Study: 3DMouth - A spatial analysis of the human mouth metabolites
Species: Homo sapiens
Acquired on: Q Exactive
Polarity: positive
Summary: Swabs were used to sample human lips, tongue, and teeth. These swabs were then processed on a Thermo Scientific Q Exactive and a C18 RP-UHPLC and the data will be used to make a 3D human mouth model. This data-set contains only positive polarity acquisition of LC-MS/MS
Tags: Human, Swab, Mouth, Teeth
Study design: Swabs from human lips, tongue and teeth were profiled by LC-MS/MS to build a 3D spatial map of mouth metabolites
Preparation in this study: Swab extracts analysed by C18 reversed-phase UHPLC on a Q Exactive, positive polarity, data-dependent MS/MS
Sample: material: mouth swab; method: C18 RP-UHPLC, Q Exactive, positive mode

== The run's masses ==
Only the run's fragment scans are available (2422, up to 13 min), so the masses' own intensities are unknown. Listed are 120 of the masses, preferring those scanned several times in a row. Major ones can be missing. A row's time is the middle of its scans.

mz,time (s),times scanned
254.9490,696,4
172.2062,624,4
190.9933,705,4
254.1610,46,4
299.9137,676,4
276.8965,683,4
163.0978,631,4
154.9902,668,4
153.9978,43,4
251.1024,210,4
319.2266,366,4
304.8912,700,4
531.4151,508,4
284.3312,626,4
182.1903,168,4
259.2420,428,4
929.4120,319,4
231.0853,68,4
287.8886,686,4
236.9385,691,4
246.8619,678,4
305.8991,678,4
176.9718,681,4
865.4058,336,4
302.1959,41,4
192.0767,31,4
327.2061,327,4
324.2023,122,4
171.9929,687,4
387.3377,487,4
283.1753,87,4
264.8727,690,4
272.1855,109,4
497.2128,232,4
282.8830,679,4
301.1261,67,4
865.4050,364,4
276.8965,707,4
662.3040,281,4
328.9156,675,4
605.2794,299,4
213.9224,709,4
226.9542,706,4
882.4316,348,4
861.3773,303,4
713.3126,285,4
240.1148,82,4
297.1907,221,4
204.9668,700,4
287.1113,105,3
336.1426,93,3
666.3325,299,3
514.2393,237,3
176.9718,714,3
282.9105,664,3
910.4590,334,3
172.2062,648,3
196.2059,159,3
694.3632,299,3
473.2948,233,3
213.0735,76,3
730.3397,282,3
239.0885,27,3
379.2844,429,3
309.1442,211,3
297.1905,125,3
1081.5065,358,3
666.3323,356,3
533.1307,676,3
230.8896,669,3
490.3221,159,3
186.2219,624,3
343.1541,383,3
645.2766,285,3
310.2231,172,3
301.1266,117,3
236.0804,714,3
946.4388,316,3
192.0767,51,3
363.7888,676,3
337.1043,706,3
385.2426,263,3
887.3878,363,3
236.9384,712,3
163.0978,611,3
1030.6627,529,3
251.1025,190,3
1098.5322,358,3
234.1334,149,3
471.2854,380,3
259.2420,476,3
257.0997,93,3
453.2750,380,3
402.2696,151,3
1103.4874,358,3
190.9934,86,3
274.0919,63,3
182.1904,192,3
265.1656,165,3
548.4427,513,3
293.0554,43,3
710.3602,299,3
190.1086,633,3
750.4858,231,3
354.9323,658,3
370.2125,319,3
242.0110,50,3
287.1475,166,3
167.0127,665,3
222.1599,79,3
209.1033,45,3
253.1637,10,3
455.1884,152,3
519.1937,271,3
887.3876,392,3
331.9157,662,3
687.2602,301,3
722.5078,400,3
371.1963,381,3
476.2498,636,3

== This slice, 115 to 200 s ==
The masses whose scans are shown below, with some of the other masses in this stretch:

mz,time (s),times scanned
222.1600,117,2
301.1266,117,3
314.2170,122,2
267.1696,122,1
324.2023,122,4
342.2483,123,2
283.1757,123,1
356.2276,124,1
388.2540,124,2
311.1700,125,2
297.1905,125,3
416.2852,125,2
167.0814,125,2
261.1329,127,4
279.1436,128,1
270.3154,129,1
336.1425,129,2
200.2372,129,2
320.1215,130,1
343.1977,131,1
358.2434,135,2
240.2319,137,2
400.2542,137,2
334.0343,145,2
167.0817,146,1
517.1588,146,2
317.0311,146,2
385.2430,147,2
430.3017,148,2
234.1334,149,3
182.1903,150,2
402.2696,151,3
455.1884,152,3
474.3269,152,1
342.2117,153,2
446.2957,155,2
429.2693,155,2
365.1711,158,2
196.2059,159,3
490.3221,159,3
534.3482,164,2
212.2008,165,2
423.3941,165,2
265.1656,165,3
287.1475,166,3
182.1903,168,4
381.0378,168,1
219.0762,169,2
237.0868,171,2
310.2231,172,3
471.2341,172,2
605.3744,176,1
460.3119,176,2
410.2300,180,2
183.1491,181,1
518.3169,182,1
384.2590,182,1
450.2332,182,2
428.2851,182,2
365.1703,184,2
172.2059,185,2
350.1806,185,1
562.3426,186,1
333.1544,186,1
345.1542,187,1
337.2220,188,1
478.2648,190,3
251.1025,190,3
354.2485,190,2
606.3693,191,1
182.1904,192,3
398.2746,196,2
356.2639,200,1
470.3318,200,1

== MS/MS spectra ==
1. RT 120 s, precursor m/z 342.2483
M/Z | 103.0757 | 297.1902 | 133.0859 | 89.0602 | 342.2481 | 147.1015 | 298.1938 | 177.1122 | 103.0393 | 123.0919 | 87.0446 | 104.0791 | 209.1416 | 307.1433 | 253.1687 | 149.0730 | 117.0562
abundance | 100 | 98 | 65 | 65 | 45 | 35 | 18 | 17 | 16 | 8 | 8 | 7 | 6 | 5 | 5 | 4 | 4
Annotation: Losses from the precursor: C2H7N to 297.1902. Ion formula probably C15H36NO7+. This scan alone may not settle the call. Estimated probability 0.70.

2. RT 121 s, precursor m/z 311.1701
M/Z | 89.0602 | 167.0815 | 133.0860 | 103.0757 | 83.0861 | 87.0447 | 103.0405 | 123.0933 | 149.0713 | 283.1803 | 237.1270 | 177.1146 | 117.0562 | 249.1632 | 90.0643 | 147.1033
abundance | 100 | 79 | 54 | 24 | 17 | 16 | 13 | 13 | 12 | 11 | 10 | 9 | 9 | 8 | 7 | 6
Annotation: Ion formula probably C13H27O8+. Estimated probability 0.69.

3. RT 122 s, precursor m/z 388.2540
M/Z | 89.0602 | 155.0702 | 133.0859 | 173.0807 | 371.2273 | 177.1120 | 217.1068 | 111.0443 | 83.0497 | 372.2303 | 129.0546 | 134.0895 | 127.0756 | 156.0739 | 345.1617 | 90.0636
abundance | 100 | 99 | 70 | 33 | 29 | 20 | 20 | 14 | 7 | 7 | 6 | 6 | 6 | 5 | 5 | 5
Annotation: Losses from the precursor: NH3 to 371.2273. Tentatively Octaethylene glycol, OCCOCCOCCOCCOCCOCCOCCOCCO (C16H34O9, [M+NH4]+). Estimated probability 0.54.
Ranked candidates for C16H34O9 [M+NH4]+: Octaethylene glycol, OCCOCCOCCOCCOCCOCCOCCOCCO (0.54); not listed (0.46)

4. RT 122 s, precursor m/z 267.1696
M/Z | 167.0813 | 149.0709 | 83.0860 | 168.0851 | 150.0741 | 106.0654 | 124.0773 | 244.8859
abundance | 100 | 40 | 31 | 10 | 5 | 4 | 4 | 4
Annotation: Ion formula probably C14H23N2O3+. Estimated probability 0.86.

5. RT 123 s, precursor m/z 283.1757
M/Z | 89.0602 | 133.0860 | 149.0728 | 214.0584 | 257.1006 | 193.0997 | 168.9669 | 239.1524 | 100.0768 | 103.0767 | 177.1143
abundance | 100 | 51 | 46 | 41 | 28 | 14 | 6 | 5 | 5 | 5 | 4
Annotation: Tentatively Hexaethylene glycol, OCCOCCOCCOCCOCCOCCO (C12H26O7, [M+H]+). Estimated probability 0.62.
Ranked candidates for C12H26O7 [M+H]+: Hexaethylene glycol, OCCOCCOCCOCCOCCOCCO (0.62); not listed (0.38)

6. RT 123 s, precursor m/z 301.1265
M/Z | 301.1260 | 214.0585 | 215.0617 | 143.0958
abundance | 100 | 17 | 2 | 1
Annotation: C13H18N4NaO3+; most likely C13H18N4O3 as [M+Na]+. No structure assigned. This ion alone may not settle the call. Estimated probability 0.81.

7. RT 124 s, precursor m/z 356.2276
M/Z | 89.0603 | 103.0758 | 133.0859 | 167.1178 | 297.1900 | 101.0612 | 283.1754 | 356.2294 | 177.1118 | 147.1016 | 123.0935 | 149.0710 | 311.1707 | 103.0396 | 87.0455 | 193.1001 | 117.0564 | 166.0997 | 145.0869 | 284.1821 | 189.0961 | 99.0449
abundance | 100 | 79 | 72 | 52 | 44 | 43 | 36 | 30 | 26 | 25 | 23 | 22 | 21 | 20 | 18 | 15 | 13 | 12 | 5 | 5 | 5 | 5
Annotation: Losses from the precursor: C2H7N to 311.1707. Ion formula probably C15H34NO8+. The call may need more than this one scan. Estimated probability 0.58.

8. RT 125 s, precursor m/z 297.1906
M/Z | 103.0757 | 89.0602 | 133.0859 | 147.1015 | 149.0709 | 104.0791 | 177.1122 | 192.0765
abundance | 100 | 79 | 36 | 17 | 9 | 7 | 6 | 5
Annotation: Tentatively hexaethylene glycol monomethyl ether, COCCOCCOCCOCCOCCOCCO or a related isomer (C13H28O7, [M+H]+). Estimated probability 0.52.
Ranked candidates for C13H28O7 [M+H]+: hexaethylene glycol monomethyl ether, COCCOCCOCCOCCOCCOCCO (0.45); not listed (0.55)

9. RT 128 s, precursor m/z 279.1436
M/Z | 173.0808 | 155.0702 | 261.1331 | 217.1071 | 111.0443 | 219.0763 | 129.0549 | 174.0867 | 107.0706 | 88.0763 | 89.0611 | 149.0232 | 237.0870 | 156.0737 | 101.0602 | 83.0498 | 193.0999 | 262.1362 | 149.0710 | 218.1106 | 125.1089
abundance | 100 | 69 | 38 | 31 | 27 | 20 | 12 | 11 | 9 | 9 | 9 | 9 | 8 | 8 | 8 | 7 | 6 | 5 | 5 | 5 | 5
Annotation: Losses from the precursor: H2O to 261.1331. Tentatively O=C(CCCCC(=O)OCCOCCO)OCCO or a related isomer (C12H22O7, [M+H]+). Estimated probability 0.52.
Ranked candidates for C12H22O7 [M+H]+: O=C(CCCCC(=O)OCCOCCO)OCCO (0.27); 6-[2-[2-(2-hydroxyethoxy)ethoxy]ethoxy]-6-oxohexanoic acid, O=C(O)CCCCC(=O)OCCOCCOCCO (0.03); not listed (0.70)

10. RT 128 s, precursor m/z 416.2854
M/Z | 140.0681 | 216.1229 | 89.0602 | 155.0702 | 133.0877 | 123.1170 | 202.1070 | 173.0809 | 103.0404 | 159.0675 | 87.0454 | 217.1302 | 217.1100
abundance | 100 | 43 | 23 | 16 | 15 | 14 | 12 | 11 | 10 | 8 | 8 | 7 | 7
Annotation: Ion formula probably C18H42NO9+. Estimated probability 0.77. Likely class: Organooxygen compounds. This scan alone may not settle the call.

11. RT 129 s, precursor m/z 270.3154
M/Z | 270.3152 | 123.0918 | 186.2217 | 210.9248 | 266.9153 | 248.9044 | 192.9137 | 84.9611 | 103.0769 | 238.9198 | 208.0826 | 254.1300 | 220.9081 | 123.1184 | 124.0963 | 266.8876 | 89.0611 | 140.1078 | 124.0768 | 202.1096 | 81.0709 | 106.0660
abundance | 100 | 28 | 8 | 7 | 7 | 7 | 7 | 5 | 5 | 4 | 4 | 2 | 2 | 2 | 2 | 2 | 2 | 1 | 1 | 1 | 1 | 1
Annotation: Ion formula probably C18H40N+. This scan alone may not settle the call.

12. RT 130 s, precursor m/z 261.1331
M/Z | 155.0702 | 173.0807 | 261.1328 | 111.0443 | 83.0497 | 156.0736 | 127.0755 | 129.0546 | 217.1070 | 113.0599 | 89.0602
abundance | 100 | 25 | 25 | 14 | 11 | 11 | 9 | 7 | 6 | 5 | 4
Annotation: Likely magnesium adduct ion: MgC12H19N3O2+. Estimated probability 0.65.

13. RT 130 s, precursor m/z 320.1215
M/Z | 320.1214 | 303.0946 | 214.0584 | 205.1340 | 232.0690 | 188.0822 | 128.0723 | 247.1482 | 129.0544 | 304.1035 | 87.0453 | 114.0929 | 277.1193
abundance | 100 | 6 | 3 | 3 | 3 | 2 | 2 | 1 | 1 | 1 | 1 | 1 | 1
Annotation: Losses from the precursor: NH3 to 303.0946. Ion formula probably C13H19N3NaO5+. Estimated probability 0.62.

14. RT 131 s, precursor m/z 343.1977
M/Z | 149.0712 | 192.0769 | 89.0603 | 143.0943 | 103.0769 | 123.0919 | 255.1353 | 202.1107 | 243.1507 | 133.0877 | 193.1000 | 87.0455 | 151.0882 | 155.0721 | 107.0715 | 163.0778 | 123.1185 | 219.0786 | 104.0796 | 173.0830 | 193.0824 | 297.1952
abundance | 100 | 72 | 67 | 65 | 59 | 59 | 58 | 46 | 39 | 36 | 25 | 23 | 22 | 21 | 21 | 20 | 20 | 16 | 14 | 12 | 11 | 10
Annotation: Low-mass fragments fit 123.0919 C7H11N2+, 103.0769 C5H11O2+, 89.0603 C4H9O2+, 87.0455 C4H7O2+.

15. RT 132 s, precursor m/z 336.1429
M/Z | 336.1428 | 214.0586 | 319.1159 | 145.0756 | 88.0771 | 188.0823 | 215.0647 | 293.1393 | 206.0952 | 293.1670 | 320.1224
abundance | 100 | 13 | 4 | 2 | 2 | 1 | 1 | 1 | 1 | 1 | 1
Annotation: Losses from the precursor: NH3 to 319.1159. C16H19N5NaO2+; most likely C16H19N5O2 as [M+Na]+. No structure assigned. Estimated probability 0.81.

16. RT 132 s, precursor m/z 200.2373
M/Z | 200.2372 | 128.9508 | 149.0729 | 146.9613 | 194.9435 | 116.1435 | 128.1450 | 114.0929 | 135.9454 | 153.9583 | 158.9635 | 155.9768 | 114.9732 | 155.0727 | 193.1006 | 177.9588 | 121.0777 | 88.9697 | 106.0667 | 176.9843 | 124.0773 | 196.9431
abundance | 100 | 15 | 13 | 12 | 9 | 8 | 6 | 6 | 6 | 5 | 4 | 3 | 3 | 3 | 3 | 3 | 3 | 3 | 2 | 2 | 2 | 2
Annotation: Ion formula probably C13H30N+. This scan alone may not settle the call.

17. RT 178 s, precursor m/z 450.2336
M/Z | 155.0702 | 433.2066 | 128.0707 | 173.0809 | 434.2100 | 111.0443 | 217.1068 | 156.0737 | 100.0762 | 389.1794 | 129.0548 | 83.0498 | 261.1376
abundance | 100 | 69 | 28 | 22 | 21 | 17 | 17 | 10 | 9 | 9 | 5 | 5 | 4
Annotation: The ion is C20H36NO10+. Estimated probability 0.99.

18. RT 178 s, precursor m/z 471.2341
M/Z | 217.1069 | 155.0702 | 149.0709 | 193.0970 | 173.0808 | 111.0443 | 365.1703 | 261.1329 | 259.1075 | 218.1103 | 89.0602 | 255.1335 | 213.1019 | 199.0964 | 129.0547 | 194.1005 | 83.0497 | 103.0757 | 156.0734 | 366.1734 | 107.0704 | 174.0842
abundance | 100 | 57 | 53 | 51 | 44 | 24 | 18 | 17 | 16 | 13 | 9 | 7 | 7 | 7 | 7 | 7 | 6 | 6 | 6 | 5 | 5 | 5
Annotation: C22H35N2O9+; most likely C22H34N2O9 as [M+H]+. No structure assigned. Estimated probability 0.96.

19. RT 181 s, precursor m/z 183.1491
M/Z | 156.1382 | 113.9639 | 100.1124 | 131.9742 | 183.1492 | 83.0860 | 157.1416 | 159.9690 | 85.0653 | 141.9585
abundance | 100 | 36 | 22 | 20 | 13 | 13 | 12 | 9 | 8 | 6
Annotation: C10H19N2O+; most likely C10H18N2O as [M+H]+. No structure assigned. Estimated probability 0.91.

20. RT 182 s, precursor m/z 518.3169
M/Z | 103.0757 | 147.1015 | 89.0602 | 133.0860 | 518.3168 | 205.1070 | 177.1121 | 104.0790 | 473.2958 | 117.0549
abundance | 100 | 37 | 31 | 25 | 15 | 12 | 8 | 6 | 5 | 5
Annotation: C22H48NO12+; most likely C22H44O12 as [M+NH4]+. No structure assigned. Estimated probability 0.95. Likely class: Carboxylic acids and derivatives.
Ranked candidates for C22H44O12 [M+NH4]+: COCCOCCOCCOCCOCCOCCOCCOCCOCCOCCC(=O)O (0.22); COCCOCCOCCOCCOCCOCCOCCOCCOCCOCCOC=O (in silico) (0.12); COCCOCCOCCOCCOCCOCCOCCOCCOCCOCC(=O)OC (0.05); not listed (0.61)

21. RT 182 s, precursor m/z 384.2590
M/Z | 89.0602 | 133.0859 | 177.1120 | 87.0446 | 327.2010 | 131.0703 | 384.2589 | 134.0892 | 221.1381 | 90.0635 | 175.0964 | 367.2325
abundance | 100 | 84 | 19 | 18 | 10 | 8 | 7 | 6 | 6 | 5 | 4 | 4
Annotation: C17H38NO8+; most likely C17H34O8 as [M+NH4]+. No structure assigned. Estimated probability 0.92.
Ranked candidates for C17H34O8 [M+NH4]+: C=C(C)OCCOCCOCCOCCOCCOCCOCCO (0.20); CC1(C)OCCOCCOCCOCCOCCOCCOCCO1 (in silico) (0.15); not listed (0.65)

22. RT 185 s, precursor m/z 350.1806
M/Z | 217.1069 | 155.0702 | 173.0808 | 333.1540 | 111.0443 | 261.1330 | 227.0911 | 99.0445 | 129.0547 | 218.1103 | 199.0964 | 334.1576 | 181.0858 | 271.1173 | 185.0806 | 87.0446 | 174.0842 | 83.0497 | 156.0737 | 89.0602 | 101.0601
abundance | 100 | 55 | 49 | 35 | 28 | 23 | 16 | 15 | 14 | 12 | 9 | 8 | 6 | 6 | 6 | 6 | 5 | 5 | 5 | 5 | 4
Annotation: C15H28NO8+; most likely C15H24O8 as [M+NH4]+. No structure assigned. Estimated probability 0.99.

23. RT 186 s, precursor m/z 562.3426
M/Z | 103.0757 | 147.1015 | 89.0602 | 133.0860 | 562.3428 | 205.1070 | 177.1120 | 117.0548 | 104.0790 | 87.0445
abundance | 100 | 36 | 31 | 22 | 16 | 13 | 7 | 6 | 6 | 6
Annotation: C24H52NO13+; most likely C24H48O13 as [M+NH4]+. No structure assigned. Estimated probability 0.92. Likely class: Carboxylic acids and derivatives.
Ranked candidates for C24H48O13 [M+NH4]+: COCCOCCOCCOCCOCCOCCOCCOCCOCCOCCOCCC(=O)O (0.16); COCCOCCOCCOCCOCCOCCOCCOCCOCCOCCOCC(=O)OC (0.15); COCCOCCOCCOCCOCCOCCOCCOCCOCCOCCOCCOC=O (in silico) (0.13); not listed (0.56)

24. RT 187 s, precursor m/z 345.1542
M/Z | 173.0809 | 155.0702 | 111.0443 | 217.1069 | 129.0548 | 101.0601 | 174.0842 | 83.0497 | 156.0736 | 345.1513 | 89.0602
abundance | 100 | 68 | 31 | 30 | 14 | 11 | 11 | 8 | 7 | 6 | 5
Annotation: The ion is C16H25O8+. Estimated probability 0.92.

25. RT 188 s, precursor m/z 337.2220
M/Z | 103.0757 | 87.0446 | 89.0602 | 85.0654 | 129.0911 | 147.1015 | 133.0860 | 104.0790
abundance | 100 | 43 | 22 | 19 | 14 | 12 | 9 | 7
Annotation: C16H33O7+; most likely C16H32O7 as [M+H]+. No structure assigned. Estimated probability 0.96.
Ranked candidates for C16H32O7 [M+H]+: C=CCOCCOCCOCCOCCOCCOCCOC (0.45); not listed (0.55)

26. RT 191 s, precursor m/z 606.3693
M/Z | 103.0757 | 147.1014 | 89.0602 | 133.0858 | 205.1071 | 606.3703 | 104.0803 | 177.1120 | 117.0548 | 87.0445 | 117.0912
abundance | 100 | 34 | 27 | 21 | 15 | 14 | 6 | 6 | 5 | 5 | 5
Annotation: C26H56NO14+; most likely C26H52O14 as [M+NH4]+. No structure assigned. Estimated probability 0.99.

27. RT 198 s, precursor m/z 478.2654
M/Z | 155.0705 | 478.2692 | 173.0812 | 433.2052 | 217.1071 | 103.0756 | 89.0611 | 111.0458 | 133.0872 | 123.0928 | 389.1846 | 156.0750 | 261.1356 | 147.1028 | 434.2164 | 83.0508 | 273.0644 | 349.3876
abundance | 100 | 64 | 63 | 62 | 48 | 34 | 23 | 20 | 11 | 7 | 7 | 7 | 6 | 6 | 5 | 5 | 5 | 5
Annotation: The ion is C22H40NO10+. This ion alone may not settle the call. Estimated probability 0.95.

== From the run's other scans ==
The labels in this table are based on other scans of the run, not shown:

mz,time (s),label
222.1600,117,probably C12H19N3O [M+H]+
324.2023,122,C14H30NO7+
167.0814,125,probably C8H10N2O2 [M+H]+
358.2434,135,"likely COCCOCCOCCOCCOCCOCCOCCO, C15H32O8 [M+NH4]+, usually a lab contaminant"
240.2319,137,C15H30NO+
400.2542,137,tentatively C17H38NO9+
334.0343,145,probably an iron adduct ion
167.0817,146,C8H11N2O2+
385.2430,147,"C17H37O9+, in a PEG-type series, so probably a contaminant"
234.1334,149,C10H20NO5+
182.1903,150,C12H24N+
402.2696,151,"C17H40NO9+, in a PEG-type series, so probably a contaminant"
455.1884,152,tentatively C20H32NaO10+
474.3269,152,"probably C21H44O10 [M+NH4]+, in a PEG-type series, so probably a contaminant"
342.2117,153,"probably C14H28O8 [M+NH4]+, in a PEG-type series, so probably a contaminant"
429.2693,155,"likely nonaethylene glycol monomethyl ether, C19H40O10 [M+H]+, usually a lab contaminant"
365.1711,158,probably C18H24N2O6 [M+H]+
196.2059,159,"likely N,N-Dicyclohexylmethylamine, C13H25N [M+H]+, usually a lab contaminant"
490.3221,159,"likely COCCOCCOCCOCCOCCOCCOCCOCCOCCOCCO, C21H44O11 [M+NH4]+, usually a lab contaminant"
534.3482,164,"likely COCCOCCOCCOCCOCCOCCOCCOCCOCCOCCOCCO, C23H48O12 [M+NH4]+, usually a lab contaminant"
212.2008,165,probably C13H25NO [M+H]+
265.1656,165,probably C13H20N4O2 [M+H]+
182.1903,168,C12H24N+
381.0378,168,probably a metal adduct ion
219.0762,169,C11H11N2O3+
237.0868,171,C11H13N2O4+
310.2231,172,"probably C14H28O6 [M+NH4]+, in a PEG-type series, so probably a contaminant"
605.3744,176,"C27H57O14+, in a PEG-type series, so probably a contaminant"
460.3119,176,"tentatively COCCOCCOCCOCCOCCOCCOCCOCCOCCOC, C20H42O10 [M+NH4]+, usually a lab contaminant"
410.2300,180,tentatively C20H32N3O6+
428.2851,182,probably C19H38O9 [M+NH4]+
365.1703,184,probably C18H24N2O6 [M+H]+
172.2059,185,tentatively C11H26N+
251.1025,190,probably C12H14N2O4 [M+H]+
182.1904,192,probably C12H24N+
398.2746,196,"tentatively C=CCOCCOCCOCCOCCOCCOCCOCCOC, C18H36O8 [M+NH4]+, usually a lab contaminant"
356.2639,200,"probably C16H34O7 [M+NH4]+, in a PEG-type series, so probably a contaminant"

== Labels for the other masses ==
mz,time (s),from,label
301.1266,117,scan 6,probably C13H18N4O3 [M+Na]+
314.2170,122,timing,"probably [M+NH4]+ of the molecule that gives 297.1905 (tentatively hexaethylene glycol monomethyl ether or an isomer), usually a lab contaminant"
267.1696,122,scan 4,tentatively C14H23N2O3+
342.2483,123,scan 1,"tentatively C15H36NO7+, in a PEG-type series, so probably a contaminant"
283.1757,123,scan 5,"tentatively Hexaethylene glycol, C12H26O7 [M+H]+, usually a lab contaminant"
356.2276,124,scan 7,tentatively C15H34NO8+
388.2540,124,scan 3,"tentatively Octaethylene glycol, C16H34O9 [M+NH4]+, usually a lab contaminant"
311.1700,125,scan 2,tentatively C13H27O8+
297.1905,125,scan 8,"tentatively hexaethylene glycol monomethyl ether or an isomer, C13H28O7 [M+H]+, usually a lab contaminant"
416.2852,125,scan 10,tentatively C18H42NO9+
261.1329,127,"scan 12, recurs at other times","probably a magnesium adduct ion (perhaps background, or a peak's tail)"
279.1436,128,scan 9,"tentatively O=C(CCCCC(=O)OCCOCCO)OCCO or an isomer, C12H22O7 [M+H]+, usually a lab contaminant"
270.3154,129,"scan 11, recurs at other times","tentatively C18H40N+ (perhaps background, or a peak's tail)"
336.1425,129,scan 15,probably C16H19N5O2 [M+Na]+
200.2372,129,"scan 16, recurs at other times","tentatively C13H30N+ (perhaps background, or a peak's tail)"
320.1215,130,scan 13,tentatively C13H19N3NaO5+
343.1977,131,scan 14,no label
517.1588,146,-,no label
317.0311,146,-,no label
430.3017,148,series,"likely an ethoxylated polymer, one of a series 44.026 Da apart in neutral mass"
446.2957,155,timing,"probably [M+NH4]+ of the molecule that gives 429.2693 (likely nonaethylene glycol monomethyl ether), usually a lab contaminant"
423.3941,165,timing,probably [2M+H]+ of the molecule that gives 212.2008 (C13H25NO)
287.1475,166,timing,probably [M+Na]+ of the molecule that gives 265.1656 (C13H20N4O2)
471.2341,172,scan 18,probably C22H34N2O9 [M+H]+
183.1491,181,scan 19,probably C10H18N2O [M+H]+
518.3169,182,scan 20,"probably C22H44O12 [M+NH4]+, in a PEG-type series, so probably a contaminant"
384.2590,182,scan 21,probably C17H34O8 [M+NH4]+
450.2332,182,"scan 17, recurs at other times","C20H36NO10+ (perhaps background, or a peak's tail)"
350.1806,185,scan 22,probably C15H24O8 [M+NH4]+
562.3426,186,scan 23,"probably C24H48O13 [M+NH4]+, in a PEG-type series, so probably a contaminant"
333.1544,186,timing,probably [M+H]+ of the molecule that gives 350.1806 (C15H24O8)
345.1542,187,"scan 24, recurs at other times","C16H25O8+ (perhaps background, or a peak's tail)"
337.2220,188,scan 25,"probably C16H32O7 [M+H]+, in a PEG-type series, so probably a contaminant"
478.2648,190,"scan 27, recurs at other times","probably C22H40NO10+ (perhaps background, or a peak's tail)"
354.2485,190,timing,"probably [M+NH4]+ of the molecule that gives 337.2220 (C16H32O7), in a PEG-type series, so probably a contaminant"
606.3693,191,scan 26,"probably C26H52O14 [M+NH4]+, in a PEG-type series, so probably a contaminant"
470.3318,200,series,"likely an ethoxylated polymer, one of a series 44.026 Da apart in neutral mass"

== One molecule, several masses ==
- At 125 s, 2 masses probably come from one molecule, tentatively hexaethylene glycol monomethyl ether or an isomer (C13H28O7), usually a lab contaminant: 297.1905 [M+H]+ and 314.2170 [M+NH4]+.
- At 155 s, 2 masses probably come from one molecule, likely nonaethylene glycol monomethyl ether (C19H40O10), usually a lab contaminant: 429.2693 [M+H]+ and 446.2957 [M+NH4]+.
- At 165 s, 2 masses probably come from one molecule, C13H25NO: 212.2008 [M+H]+ and 423.3941 [2M+H]+.
- At 165 s, 2 masses probably come from one molecule, C13H20N4O2: 265.1656 [M+H]+ and 287.1475 [M+Na]+.
- At 185 s, 2 masses probably come from one molecule, C15H24O8: 350.1806 [M+NH4]+ and 333.1544 [M+H]+.
- At 188 s, 2 masses probably come from one molecule, C16H32O7, in a PEG-type series, so probably a contaminant: 337.2220 [M+H]+ and 354.2485 [M+NH4]+.